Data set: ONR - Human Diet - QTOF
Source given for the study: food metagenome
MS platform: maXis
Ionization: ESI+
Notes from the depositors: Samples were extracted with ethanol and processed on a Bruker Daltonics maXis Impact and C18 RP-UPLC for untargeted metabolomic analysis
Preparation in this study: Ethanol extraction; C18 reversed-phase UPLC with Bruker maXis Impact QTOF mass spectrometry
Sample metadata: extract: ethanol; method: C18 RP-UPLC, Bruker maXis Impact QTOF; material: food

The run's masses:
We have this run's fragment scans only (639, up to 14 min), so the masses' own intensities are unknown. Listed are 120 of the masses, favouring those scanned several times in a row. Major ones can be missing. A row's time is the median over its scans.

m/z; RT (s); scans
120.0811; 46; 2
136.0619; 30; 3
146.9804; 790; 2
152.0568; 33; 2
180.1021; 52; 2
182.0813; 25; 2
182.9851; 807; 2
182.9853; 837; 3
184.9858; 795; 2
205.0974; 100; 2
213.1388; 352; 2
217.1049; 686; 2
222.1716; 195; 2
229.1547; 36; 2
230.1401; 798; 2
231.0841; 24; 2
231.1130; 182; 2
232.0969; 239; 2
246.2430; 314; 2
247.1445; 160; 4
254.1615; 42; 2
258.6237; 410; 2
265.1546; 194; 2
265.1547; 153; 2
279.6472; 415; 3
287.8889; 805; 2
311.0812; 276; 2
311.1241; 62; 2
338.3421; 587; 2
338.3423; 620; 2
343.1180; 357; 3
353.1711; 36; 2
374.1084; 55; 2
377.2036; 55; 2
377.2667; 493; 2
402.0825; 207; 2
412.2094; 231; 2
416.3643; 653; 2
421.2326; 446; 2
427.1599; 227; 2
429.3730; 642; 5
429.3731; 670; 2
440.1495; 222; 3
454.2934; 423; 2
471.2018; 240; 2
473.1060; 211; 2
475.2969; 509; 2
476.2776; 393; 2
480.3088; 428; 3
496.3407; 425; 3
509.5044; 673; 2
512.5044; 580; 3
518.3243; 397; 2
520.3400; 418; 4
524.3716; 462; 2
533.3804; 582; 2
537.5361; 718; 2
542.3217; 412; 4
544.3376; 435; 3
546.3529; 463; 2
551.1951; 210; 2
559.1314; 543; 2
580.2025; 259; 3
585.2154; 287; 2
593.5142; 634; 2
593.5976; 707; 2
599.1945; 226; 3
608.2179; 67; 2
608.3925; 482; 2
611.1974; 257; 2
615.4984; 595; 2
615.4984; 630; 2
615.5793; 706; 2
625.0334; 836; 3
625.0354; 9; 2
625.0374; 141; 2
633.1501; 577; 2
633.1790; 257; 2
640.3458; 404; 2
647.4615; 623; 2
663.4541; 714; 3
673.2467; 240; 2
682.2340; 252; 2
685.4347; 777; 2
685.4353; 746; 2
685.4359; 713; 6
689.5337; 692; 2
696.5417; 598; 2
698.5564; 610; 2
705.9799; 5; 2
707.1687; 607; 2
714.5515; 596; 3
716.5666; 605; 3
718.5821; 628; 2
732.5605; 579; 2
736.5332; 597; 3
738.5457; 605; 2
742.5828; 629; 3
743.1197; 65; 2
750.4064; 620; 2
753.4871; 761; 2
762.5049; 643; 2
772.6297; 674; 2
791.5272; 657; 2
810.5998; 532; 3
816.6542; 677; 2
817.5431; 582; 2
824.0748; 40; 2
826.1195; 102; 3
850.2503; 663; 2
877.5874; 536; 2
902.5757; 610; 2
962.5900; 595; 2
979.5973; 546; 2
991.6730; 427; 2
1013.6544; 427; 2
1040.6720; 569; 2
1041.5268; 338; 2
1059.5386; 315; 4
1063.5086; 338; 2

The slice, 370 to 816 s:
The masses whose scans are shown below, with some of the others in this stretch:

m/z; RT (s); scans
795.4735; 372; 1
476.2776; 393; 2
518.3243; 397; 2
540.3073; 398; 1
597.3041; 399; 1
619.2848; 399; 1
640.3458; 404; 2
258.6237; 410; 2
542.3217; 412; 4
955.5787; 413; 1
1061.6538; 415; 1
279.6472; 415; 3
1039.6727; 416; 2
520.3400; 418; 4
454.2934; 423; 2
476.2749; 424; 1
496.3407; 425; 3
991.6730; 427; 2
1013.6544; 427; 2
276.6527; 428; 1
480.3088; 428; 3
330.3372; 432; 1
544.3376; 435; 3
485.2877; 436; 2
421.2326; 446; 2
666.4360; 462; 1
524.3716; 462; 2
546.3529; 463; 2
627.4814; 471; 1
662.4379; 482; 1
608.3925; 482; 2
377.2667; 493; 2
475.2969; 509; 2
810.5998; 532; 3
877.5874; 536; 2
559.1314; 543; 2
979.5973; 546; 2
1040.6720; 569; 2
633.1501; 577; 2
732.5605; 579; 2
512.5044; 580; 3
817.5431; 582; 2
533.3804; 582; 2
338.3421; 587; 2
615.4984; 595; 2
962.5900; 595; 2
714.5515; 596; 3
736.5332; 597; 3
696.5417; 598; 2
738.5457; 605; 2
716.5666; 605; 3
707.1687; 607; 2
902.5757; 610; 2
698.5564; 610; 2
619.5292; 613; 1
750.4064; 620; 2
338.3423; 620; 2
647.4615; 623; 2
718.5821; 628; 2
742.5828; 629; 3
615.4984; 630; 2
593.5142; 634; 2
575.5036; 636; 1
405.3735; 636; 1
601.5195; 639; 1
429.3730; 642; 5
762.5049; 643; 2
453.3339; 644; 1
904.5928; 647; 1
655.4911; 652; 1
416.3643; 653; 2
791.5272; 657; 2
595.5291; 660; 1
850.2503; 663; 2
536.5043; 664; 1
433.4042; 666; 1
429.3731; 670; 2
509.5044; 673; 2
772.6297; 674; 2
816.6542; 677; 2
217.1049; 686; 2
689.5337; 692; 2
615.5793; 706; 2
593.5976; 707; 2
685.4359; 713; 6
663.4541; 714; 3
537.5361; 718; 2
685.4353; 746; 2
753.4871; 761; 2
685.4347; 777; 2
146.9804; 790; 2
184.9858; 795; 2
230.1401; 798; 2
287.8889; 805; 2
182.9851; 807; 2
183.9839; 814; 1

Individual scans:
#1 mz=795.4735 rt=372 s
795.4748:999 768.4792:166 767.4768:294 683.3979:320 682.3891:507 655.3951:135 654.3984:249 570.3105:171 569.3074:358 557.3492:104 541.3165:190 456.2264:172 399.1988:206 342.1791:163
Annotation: C41H63N8O8+; most likely C41H62N8O8 as [M+H]+. No structure assigned. Class: Carboxylic acids and derivatives.
Chance of each structure for C41H62N8O8 [M+H]+: CC(C)CC1N=C(O)C(CC(C)C)N=C(O)C(CC(C)C)N=C(O)CN=C(O)CN=C(O)C(Cc2ccccc2)N=C(O)C2CCCN2C(=O)C2CCCN2C1=O (20%); CCC(C)C1N=C(O)C(CC(C)C)N=C(O)C(CC(C)C)N=C(O)CN=C(O)CN=C(O)C(Cc2ccccc2)N=C(O)C2CCCN2C(=O)C2CCCN2C1=O (in silico) (5%); CCC(C)C1N=C(O)C(CC(C)C)N=C(O)CN=C(O)CN=C(O)C(Cc2ccccc2)N=C(O)C2CCCN2C(=O)C2CCCN2C(=O)C(CC(C)C)N=C1O (in silico) (5%); CCC(C)C1N=C(O)CN=C(O)CN=C(O)C(Cc2ccccc2)N=C(O)C2CCCN2C(=O)C2CCCN2C(=O)C(CC(C)C)N=C(O)C(CC(C)C)N=C1O (in silico) (3%); other (67%)
Peaks: 399.1988 C16H27N6O6+; 456.2264 C23H30N5O5+; 541.3165 C32H45O7+; 569.3074 C24H41N8O8+; 654.3984 C34H52N7O6+ (loss of C7H11NO2); 795.4748 precursor

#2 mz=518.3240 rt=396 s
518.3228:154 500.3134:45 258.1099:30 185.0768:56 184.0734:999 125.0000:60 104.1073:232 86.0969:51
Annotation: lysophosphatidylcholine; LPC 18:3; C26H48NO7P; [M+H]+. Double-bond position and branching are not determined.
Peaks: 86.0969 C5H12N+; 104.1073 C5H14NO+; 125.0000 C2H6O4P+; 184.0734 C5H15NO4P+; 500.3134 C26H47NO6P+ (loss of H2O); 518.3228 precursor

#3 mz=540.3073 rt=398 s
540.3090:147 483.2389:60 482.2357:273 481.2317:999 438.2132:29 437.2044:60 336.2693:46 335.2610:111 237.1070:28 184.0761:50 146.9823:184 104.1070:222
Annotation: Elutes with scan 2, and the two masses fit one molecule, C26H48NO7P, as [M+H]+ there and [M+Na]+ here. So this ion is probably C26H48NNaO7P+.

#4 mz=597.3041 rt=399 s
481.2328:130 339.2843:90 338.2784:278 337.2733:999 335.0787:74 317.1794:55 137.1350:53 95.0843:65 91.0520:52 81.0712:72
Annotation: The ion is C27H50O12P+. A better scan would help confirm this.

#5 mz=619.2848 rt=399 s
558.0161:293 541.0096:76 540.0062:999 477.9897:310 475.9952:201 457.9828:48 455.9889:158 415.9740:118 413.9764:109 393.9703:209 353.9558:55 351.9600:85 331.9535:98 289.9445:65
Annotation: The ion is C27H49NaO12P+. A better scan would help confirm this. Some main peaks are unassigned, so the spectrum may be mixed.

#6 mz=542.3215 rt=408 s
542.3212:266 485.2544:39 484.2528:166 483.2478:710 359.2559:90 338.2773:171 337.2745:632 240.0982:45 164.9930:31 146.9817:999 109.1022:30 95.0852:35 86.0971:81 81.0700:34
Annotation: C26H50NNaO7P+; most likely C26H50NO7P as [M+Na]+. No structure assigned.
Peaks: 86.0971 C5H12N+; 146.9817 C2H5NaO4P+; 337.2745 C21H37O3+; 359.2559 C21H36NaO3+ (loss of C5H14NO4P); 542.3212 precursor

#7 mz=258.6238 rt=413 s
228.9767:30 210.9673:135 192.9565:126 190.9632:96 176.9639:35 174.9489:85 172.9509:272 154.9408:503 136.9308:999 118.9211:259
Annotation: Likely inorganic or metal-containing ion.

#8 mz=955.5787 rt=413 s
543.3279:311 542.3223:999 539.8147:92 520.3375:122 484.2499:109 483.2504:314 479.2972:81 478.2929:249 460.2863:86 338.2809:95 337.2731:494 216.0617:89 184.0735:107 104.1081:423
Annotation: Tentative composition C46H89N2O14P2+. A better scan would help confirm this.
Peaks: 104.1081 C5H14NO+; 184.0735 C5H15NO4P+; 460.2863 C30H38NO3+; 484.2499 C31H34NO4+

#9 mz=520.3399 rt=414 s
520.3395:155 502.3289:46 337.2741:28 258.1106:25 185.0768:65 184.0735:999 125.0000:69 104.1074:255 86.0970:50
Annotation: Fragments are those of a lysophosphatidylcholine. Mass fits LPC 18:2, C26H50NO7P, as [M+H]+.
Peaks: 86.0970 C5H12N+; 104.1074 C5H14NO+; 125.0000 C2H6O4P+; 184.0735 C5H15NO4P+; 520.3395 precursor

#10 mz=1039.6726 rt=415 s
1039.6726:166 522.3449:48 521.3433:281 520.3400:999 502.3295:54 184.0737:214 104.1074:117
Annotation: Comes out with scan 9, and together they fit one molecule, C26H50NO7P, as [M+H]+ there and [2M+H]+ here. That would make the ion C52H101N2O14P2+.

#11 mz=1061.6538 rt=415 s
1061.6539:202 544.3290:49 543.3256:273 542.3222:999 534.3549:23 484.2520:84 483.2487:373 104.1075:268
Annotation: Elutes with scan 9, and the two masses fit one molecule, C26H50NO7P, as [M+H]+ there and [2M+Na]+ here. The ion is then C52H100N2NaO14P2+.

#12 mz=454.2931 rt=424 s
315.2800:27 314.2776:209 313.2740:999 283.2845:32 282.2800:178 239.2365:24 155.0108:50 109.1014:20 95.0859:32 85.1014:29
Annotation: [M+H]+ of LPE 16:0, C21H44NO7P (rule-based lipid annotation). The spectrum gives chain length, not branching or attachment site.
Peaks: 155.0108 C3H8O5P+; 282.2800 C18H36NO+ (loss of C3H9O6P); 313.2740 C19H37O3+ (loss of C2H8NO4P)

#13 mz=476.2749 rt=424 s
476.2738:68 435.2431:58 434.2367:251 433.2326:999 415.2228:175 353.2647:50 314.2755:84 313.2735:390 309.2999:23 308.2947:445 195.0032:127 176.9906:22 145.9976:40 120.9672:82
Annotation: Elutes with scan 12, and together they fit one molecule, C21H44NO7P, as [M+H]+ there and [M+Na]+ here. A weak lead: LPE 16:0, C21H44NO7P, [M+Na]+.
Peaks: 145.9976 C2H6NNaO3P+; 195.0032 C3H9NaO6P+; 308.2947 C20H38NO+; 415.2228 C19H37NaO6P+ (loss of C2H7NO); 433.2326 C19H39NaO7P+ (loss of C2H5N); 476.2738 precursor

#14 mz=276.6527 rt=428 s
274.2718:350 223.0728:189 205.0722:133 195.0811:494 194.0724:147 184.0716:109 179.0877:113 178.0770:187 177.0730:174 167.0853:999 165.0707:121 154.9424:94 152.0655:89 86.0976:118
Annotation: Likely inorganic or metal-containing ion. A better scan would help confirm this.

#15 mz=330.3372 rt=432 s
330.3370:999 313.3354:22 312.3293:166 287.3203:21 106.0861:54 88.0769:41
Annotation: The ion is C20H44NO2+. A better scan would help confirm this.

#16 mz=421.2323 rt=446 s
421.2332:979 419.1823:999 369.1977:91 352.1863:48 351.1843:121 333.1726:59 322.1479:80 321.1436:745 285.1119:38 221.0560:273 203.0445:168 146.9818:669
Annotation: C18H39NaO7P+; most likely C18H39O7P as [M+Na]+. No structure assigned.

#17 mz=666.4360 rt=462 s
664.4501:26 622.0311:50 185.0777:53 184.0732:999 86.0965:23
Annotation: A weak lead: PC 25:1;O2, C33H64NO10P, [M+H]+.
Peaks: 184.0732 C5H15NO4P+

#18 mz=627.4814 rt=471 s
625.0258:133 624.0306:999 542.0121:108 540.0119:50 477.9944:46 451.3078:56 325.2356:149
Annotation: Tentative composition C34H68NaO8+. Some main peaks are unassigned, so the spectrum may be mixed.

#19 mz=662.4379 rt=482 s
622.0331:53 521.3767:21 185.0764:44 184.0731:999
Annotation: Probably PS O-28:2, C34H64NO9P, as [M+H]+.
Peaks: 184.0731 C5H15NO4P+

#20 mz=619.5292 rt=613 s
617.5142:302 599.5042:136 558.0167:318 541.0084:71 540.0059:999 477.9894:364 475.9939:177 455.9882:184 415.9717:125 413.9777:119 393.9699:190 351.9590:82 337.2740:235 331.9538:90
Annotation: Tentative composition C39H71O5+. Some main peaks are unassigned, so the spectrum may be mixed.

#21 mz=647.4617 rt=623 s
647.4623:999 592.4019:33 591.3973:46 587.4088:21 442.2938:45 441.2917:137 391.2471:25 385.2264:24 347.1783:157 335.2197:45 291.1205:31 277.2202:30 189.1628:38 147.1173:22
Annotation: Tentative composition C42H64O3P+. A better scan would help confirm this.

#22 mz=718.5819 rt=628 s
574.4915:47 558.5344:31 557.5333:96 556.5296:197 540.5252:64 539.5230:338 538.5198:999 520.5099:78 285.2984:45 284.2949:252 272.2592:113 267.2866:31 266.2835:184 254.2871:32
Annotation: Probably HexCer 34:0;O3, C40H79NO9, as [M+H]+.
Peaks: 272.2592 C16H34NO2+; 284.2949 C18H38NO+; 520.5099 C34H66NO2+ (loss of C6H14O7); 538.5198 C34H68NO3+ (loss of C6H12O6)

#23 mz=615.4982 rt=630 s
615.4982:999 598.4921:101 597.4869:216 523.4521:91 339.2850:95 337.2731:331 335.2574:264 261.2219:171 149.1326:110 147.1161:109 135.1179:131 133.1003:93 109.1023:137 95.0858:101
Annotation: The ion is C39H67O5+.

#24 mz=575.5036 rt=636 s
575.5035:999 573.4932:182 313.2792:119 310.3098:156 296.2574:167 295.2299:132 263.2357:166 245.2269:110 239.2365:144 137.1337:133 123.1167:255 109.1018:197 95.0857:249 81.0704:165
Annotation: The ion is C37H67O4+.

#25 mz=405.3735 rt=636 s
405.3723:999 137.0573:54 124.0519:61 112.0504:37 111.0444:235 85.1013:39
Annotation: Tentatively 5-henicosylbenzene-1,3-diol, CCCCCCCCCCCCCCCCCCCCCc1cc(O)cc(O)c1 or a related isomer (C27H48O2, [M+H]+). A better scan would help confirm this.
Peaks: 85.1013 C6H13+; 111.0444 C6H7O2+; 124.0519 C7H8O2+•; 405.3723 precursor

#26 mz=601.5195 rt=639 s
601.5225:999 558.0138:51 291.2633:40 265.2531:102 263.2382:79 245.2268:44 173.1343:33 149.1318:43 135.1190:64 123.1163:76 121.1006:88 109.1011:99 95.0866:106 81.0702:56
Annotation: Tentative composition C39H69O4+. A better scan would help confirm this.
Peaks: 81.0702 C6H9+; 95.0866 C7H11+; 109.1011 C8H13+; 121.1006 C9H13+; 123.1163 C9H15+; 245.2268 C18H29+; 263.2382 C18H31O+; 265.2531 C18H33O+

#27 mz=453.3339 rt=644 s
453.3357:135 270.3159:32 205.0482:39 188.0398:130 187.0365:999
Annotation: Tentative composition C28H46NaO3+.
Chance of each structure for C28H46O3 [M+Na]+: Cc1c(O)cc2c(c1C=O)OC(C)(CCCC(C)CCCC(C)CCCC(C)C)CC2 (11%); Cc1cc(O)c(C=O)c2c1OC(C)(CCCC(C)CCCC(C)CCCC(C)C)CC2 (10%); CC(=O)c1c(O)ccc2c1OC(C)(CCCC(C)CCCC(C)CCCC(C)C)CC2 (6%); CC(=O)c1cc2c(cc1O)OC(C)(CCCC(C)CCCC(C)CCCC(C)C)CC2 (4%); other (69%)
Peaks: 187.0365 C9H8NaO3+; 453.3357 precursor

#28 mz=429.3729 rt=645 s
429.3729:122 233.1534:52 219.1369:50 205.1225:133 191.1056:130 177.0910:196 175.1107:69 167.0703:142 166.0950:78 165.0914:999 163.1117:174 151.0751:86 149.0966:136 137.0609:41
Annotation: Tentative composition C29H49O2+.
Peaks: 137.0609 C8H9O2+; 149.0966 C10H13O+; 151.0751 C9H11O2+; 163.1117 C11H15O+; 165.0914 C10H13O2+; 177.0910 C11H13O2+; 205.1225 C13H17O2+; 233.1534 C15H21O2+ (loss of C14H28); 429.3729 precursor

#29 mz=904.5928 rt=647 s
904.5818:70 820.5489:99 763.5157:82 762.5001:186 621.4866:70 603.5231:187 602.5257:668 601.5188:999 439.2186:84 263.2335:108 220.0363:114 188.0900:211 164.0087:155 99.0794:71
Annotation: The ion is C47H87NO13P+.

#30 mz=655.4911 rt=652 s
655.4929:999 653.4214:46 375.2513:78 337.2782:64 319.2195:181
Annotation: Tentative composition C39H68NaO6+. A better scan would help confirm this.

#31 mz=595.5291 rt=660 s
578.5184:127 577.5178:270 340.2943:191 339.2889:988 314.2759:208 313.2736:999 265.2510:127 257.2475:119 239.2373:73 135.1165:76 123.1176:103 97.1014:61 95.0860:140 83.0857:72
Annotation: Tentative composition C37H71O5+.

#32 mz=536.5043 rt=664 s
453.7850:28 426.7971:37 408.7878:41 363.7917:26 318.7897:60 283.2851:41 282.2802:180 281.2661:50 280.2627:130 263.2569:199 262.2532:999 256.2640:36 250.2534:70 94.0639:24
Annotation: A weak lead: Cer 34:2;O2, C34H65NO3, [M+H]+. Another ion of the same compound would help confirm this.
Peaks: 250.2534 C17H32N+; 262.2532 C18H32N+; 282.2802 C18H36NO+

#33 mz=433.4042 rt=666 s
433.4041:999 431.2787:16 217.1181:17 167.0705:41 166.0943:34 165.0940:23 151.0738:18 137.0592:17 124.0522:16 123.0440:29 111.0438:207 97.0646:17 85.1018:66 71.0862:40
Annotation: Tentatively 5-Tricosyl-1,3-benzenediol, CCCCCCCCCCCCCCCCCCCCCCCc1cc(O)cc(O)c1 or a related isomer (C29H52O2, [M+H]+).
Peaks: 71.0862 C5H11+; 85.1018 C6H13+; 97.0646 C6H9O+; 111.0438 C6H7O2+; 123.0440 C7H7O2+; 137.0592 C8H9O2+; 433.4041 precursor

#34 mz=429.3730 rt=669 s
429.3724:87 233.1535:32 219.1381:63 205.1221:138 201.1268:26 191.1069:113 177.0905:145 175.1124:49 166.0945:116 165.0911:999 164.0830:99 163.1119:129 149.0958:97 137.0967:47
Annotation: C29H49O2+; most likely C29H48O2 as [M+H]+. No structure assigned.
Peaks: 137.0967 C9H13O+; 149.0958 C10H13O+; 163.1119 C11H15O+; 165.0911 C10H13O2+; 175.1124 C12H15O+; 177.0905 C11H13O2+; 191.1069 C12H15O2+; 205.1221 C13H17O2+; 219.1381 C14H19O2+; 429.3724 precursor

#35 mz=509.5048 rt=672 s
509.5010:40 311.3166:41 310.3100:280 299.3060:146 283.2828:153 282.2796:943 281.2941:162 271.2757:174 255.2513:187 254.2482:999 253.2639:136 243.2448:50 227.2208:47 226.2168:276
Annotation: Tentatively N-[2-(tetradecanoylamino)ethyl]hexadecanamide, CCCCCCCCCCCCCCCC(=O)NCCNC(=O)CCCCCCCCCCCCC or a related isomer (C32H64N2O2, [M+H]+).
Peaks: 226.2168 C14H28NO+; 253.2639 C16H33N2+; 254.2482 C16H32NO+; 271.2757 C16H35N2O+; 282.2796 C18H36NO+; 299.3060 C18H39N2O+; 509.5010 precursor

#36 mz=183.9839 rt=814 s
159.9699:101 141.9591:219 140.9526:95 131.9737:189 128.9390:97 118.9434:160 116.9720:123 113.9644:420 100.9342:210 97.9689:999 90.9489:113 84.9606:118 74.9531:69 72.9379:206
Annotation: Likely inorganic or metal-containing ion.

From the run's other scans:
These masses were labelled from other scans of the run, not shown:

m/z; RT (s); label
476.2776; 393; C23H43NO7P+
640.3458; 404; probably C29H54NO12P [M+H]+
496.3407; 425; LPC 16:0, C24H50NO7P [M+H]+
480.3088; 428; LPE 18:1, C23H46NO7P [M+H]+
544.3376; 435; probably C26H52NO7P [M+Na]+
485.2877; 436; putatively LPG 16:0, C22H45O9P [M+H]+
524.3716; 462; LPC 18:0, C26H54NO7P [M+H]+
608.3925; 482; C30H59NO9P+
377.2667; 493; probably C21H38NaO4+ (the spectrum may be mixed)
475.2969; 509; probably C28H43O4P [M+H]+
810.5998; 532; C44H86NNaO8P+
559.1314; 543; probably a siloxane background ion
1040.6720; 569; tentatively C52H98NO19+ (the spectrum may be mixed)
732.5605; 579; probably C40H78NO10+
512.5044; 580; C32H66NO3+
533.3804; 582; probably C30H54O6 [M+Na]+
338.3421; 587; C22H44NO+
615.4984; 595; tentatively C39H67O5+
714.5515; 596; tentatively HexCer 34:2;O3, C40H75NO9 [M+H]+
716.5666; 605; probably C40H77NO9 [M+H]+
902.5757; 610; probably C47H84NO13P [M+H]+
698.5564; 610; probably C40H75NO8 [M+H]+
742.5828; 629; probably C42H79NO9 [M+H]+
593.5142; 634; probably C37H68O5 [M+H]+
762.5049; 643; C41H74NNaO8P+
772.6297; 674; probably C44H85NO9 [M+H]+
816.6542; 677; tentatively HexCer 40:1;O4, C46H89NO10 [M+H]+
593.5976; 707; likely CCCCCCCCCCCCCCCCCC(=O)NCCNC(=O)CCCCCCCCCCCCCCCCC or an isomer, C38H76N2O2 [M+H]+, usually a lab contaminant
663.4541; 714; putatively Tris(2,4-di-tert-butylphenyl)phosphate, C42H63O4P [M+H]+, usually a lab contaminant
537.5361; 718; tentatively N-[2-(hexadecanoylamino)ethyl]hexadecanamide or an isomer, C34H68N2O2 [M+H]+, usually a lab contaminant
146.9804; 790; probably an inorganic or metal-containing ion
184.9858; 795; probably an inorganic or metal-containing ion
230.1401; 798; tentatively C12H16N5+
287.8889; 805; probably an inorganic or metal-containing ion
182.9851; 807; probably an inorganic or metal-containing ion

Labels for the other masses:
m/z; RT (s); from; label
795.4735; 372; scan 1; probably C41H62N8O8 [M+H]+
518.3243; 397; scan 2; LPC 18:3, C26H48NO7P [M+H]+
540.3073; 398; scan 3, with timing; probably [M+Na]+ of the molecule that gives 518.3243 (LPC 18:3)
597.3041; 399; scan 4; probably C27H50O12P+
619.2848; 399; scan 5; probably C27H49NaO12P+ (the spectrum may be mixed)
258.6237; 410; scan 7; probably an inorganic or metal-containing ion
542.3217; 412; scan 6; probably C26H50NO7P [M+Na]+
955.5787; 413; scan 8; tentatively C46H89N2O14P2+
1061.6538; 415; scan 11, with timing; probably [2M+Na]+ of the molecule that gives 520.3400 (LPC 18:2)
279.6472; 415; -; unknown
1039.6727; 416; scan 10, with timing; probably [2M+H]+ of the molecule that gives 520.3400 (LPC 18:2)
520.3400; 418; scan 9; LPC 18:2, C26H50NO7P [M+H]+
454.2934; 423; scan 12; LPE 16:0, C21H44NO7P [M+H]+
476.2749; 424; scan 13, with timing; probably [M+Na]+ of the molecule that gives 454.2934 (LPE 16:0)
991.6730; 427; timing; probably [2M+H]+ of the molecule that gives 496.3407 (LPC 16:0)
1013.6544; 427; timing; probably [2M+Na]+ of the molecule that gives 496.3407 (LPC 16:0)
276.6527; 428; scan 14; probably an inorganic or metal-containing ion
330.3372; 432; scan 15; probably C20H44NO2+
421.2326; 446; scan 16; probably C18H39O7P [M+Na]+
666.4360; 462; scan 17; tentatively PC 25:1;O2, C33H64NO10P [M+H]+
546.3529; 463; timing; probably [M+Na]+ of the molecule that gives 524.3716 (LPC 18:0)
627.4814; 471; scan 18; tentatively C34H68NaO8+ (the spectrum may be mixed)
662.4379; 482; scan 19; likely PS O-28:2, C34H64NO9P [M+H]+
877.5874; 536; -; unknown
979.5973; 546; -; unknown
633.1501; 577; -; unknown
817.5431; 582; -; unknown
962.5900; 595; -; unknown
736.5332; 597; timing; probably [M+Na]+ of the molecule that gives 714.5515 (tentatively HexCer 34:2;O3)
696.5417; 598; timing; probably [M+H-H2O]+ of the molecule that gives 714.5515 (tentatively HexCer 34:2;O3)
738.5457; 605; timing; probably [M+Na]+ of the molecule that gives 716.5666 (C40H77NO9)
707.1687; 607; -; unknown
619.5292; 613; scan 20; tentatively C39H71O5+ (the spectrum may be mixed)
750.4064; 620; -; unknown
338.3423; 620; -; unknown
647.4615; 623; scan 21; tentatively C42H64O3P+
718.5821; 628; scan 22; likely HexCer 34:0;O3, C40H79NO9 [M+H]+
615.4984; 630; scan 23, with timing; probably C39H67O5+, though it may just be [M+Na]+ of the molecule that gives 593.5142 (C37H68O5)
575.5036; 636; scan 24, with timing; probably [M+H-H2O]+ of the molecule that gives 593.5142 (C37H68O5)
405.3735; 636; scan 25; tentatively 5-henicosylbenzene-1,3-diol or an isomer, C27H48O2 [M+H]+
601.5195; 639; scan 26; tentatively C39H69O4+
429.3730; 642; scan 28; tentatively C29H49O2+
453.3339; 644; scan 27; tentatively C28H46NaO3+
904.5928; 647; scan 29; probably C47H87NO13P+
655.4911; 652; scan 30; tentatively C39H68NaO6+
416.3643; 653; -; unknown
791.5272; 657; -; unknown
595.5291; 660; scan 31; tentatively C37H71O5+
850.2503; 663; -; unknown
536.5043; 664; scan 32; tentatively Cer 34:2;O2, C34H65NO3 [M+H]+
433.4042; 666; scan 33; tentatively 5-Tricosyl-1,3-benzenediol or an isomer, C29H52O2 [M+H]+
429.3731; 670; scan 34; probably C29H48O2 [M+H]+
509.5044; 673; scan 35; tentatively N-[2-(tetradecanoylamino)ethyl]hexadecanamide or an isomer, C32H64N2O2 [M+H]+, usually a lab contaminant
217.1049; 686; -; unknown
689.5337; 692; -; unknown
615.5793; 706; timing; probably [M+Na]+ of the molecule that gives 593.5976 (C38H76N2O2), usually a lab contaminant
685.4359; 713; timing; probably [M+Na]+ of the molecule that gives 663.4541 (putatively Tris(2,4-di-tert-butylphenyl)phosphate), usually a lab contaminant
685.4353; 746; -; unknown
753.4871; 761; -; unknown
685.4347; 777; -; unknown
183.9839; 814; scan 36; probably an inorganic or metal-containing ion

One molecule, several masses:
- At 397 s, 2 masses probably come from one molecule, LPC 18:3 (C26H48NO7P): 518.3243 [M+H]+ and 540.3073 [M+Na]+.
- At 418 s, 3 masses probably come from one molecule, LPC 18:2 (C26H50NO7P): 520.3400 [M+H]+, 1039.6727 [2M+H]+ and 1061.6538 [2M+Na]+.
- At 423 s, 2 masses probably come from one molecule, LPE 16:0 (C21H44NO7P): 454.2934 [M+H]+ and 476.2749 [M+Na]+.
- At 425 s, 3 masses probably come from one molecule, LPC 16:0 (C24H50NO7P): 496.3407 [M+H]+, 991.6730 [2M+H]+ and 1013.6544 [2M+Na]+.
- At 462 s, 2 masses probably come from one molecule, LPC 18:0 (C26H54NO7P): 524.3716 [M+H]+ and 546.3529 [M+Na]+.
- At 596 s, 3 masses probably come from one molecule, tentatively HexCer 34:2;O3 (C40H75NO9): 714.5515 [M+H]+, 736.5332 [M+Na]+ and 696.5417 [M+H-H2O]+.
- At 605 s, 2 masses probably come from one molecule, C40H77NO9: 716.5666 [M+H]+ and 738.5457 [M+Na]+.
- At 634 s, 2 masses probably come from one molecule, C37H68O5: 593.5142 [M+H]+ and 575.5036 [M+H-H2O]+.
- At 707 s, 2 masses probably come from one molecule, likely CCCCCCCCCCCCCCCCCC(=O)NCCNC(=O)CCCCCCCCCCCCCCCCC or an isomer (C38H76N2O2), usually a lab contaminant: 593.5976 [M+H]+ and 615.5793 [M+Na]+.
- At 714 s, 2 masses probably come from one molecule, putatively Tris(2,4-di-tert-butylphenyl)phosphate (C42H63O4P), usually a lab contaminant: 663.4541 [M+H]+ and 685.4359 [M+Na]+.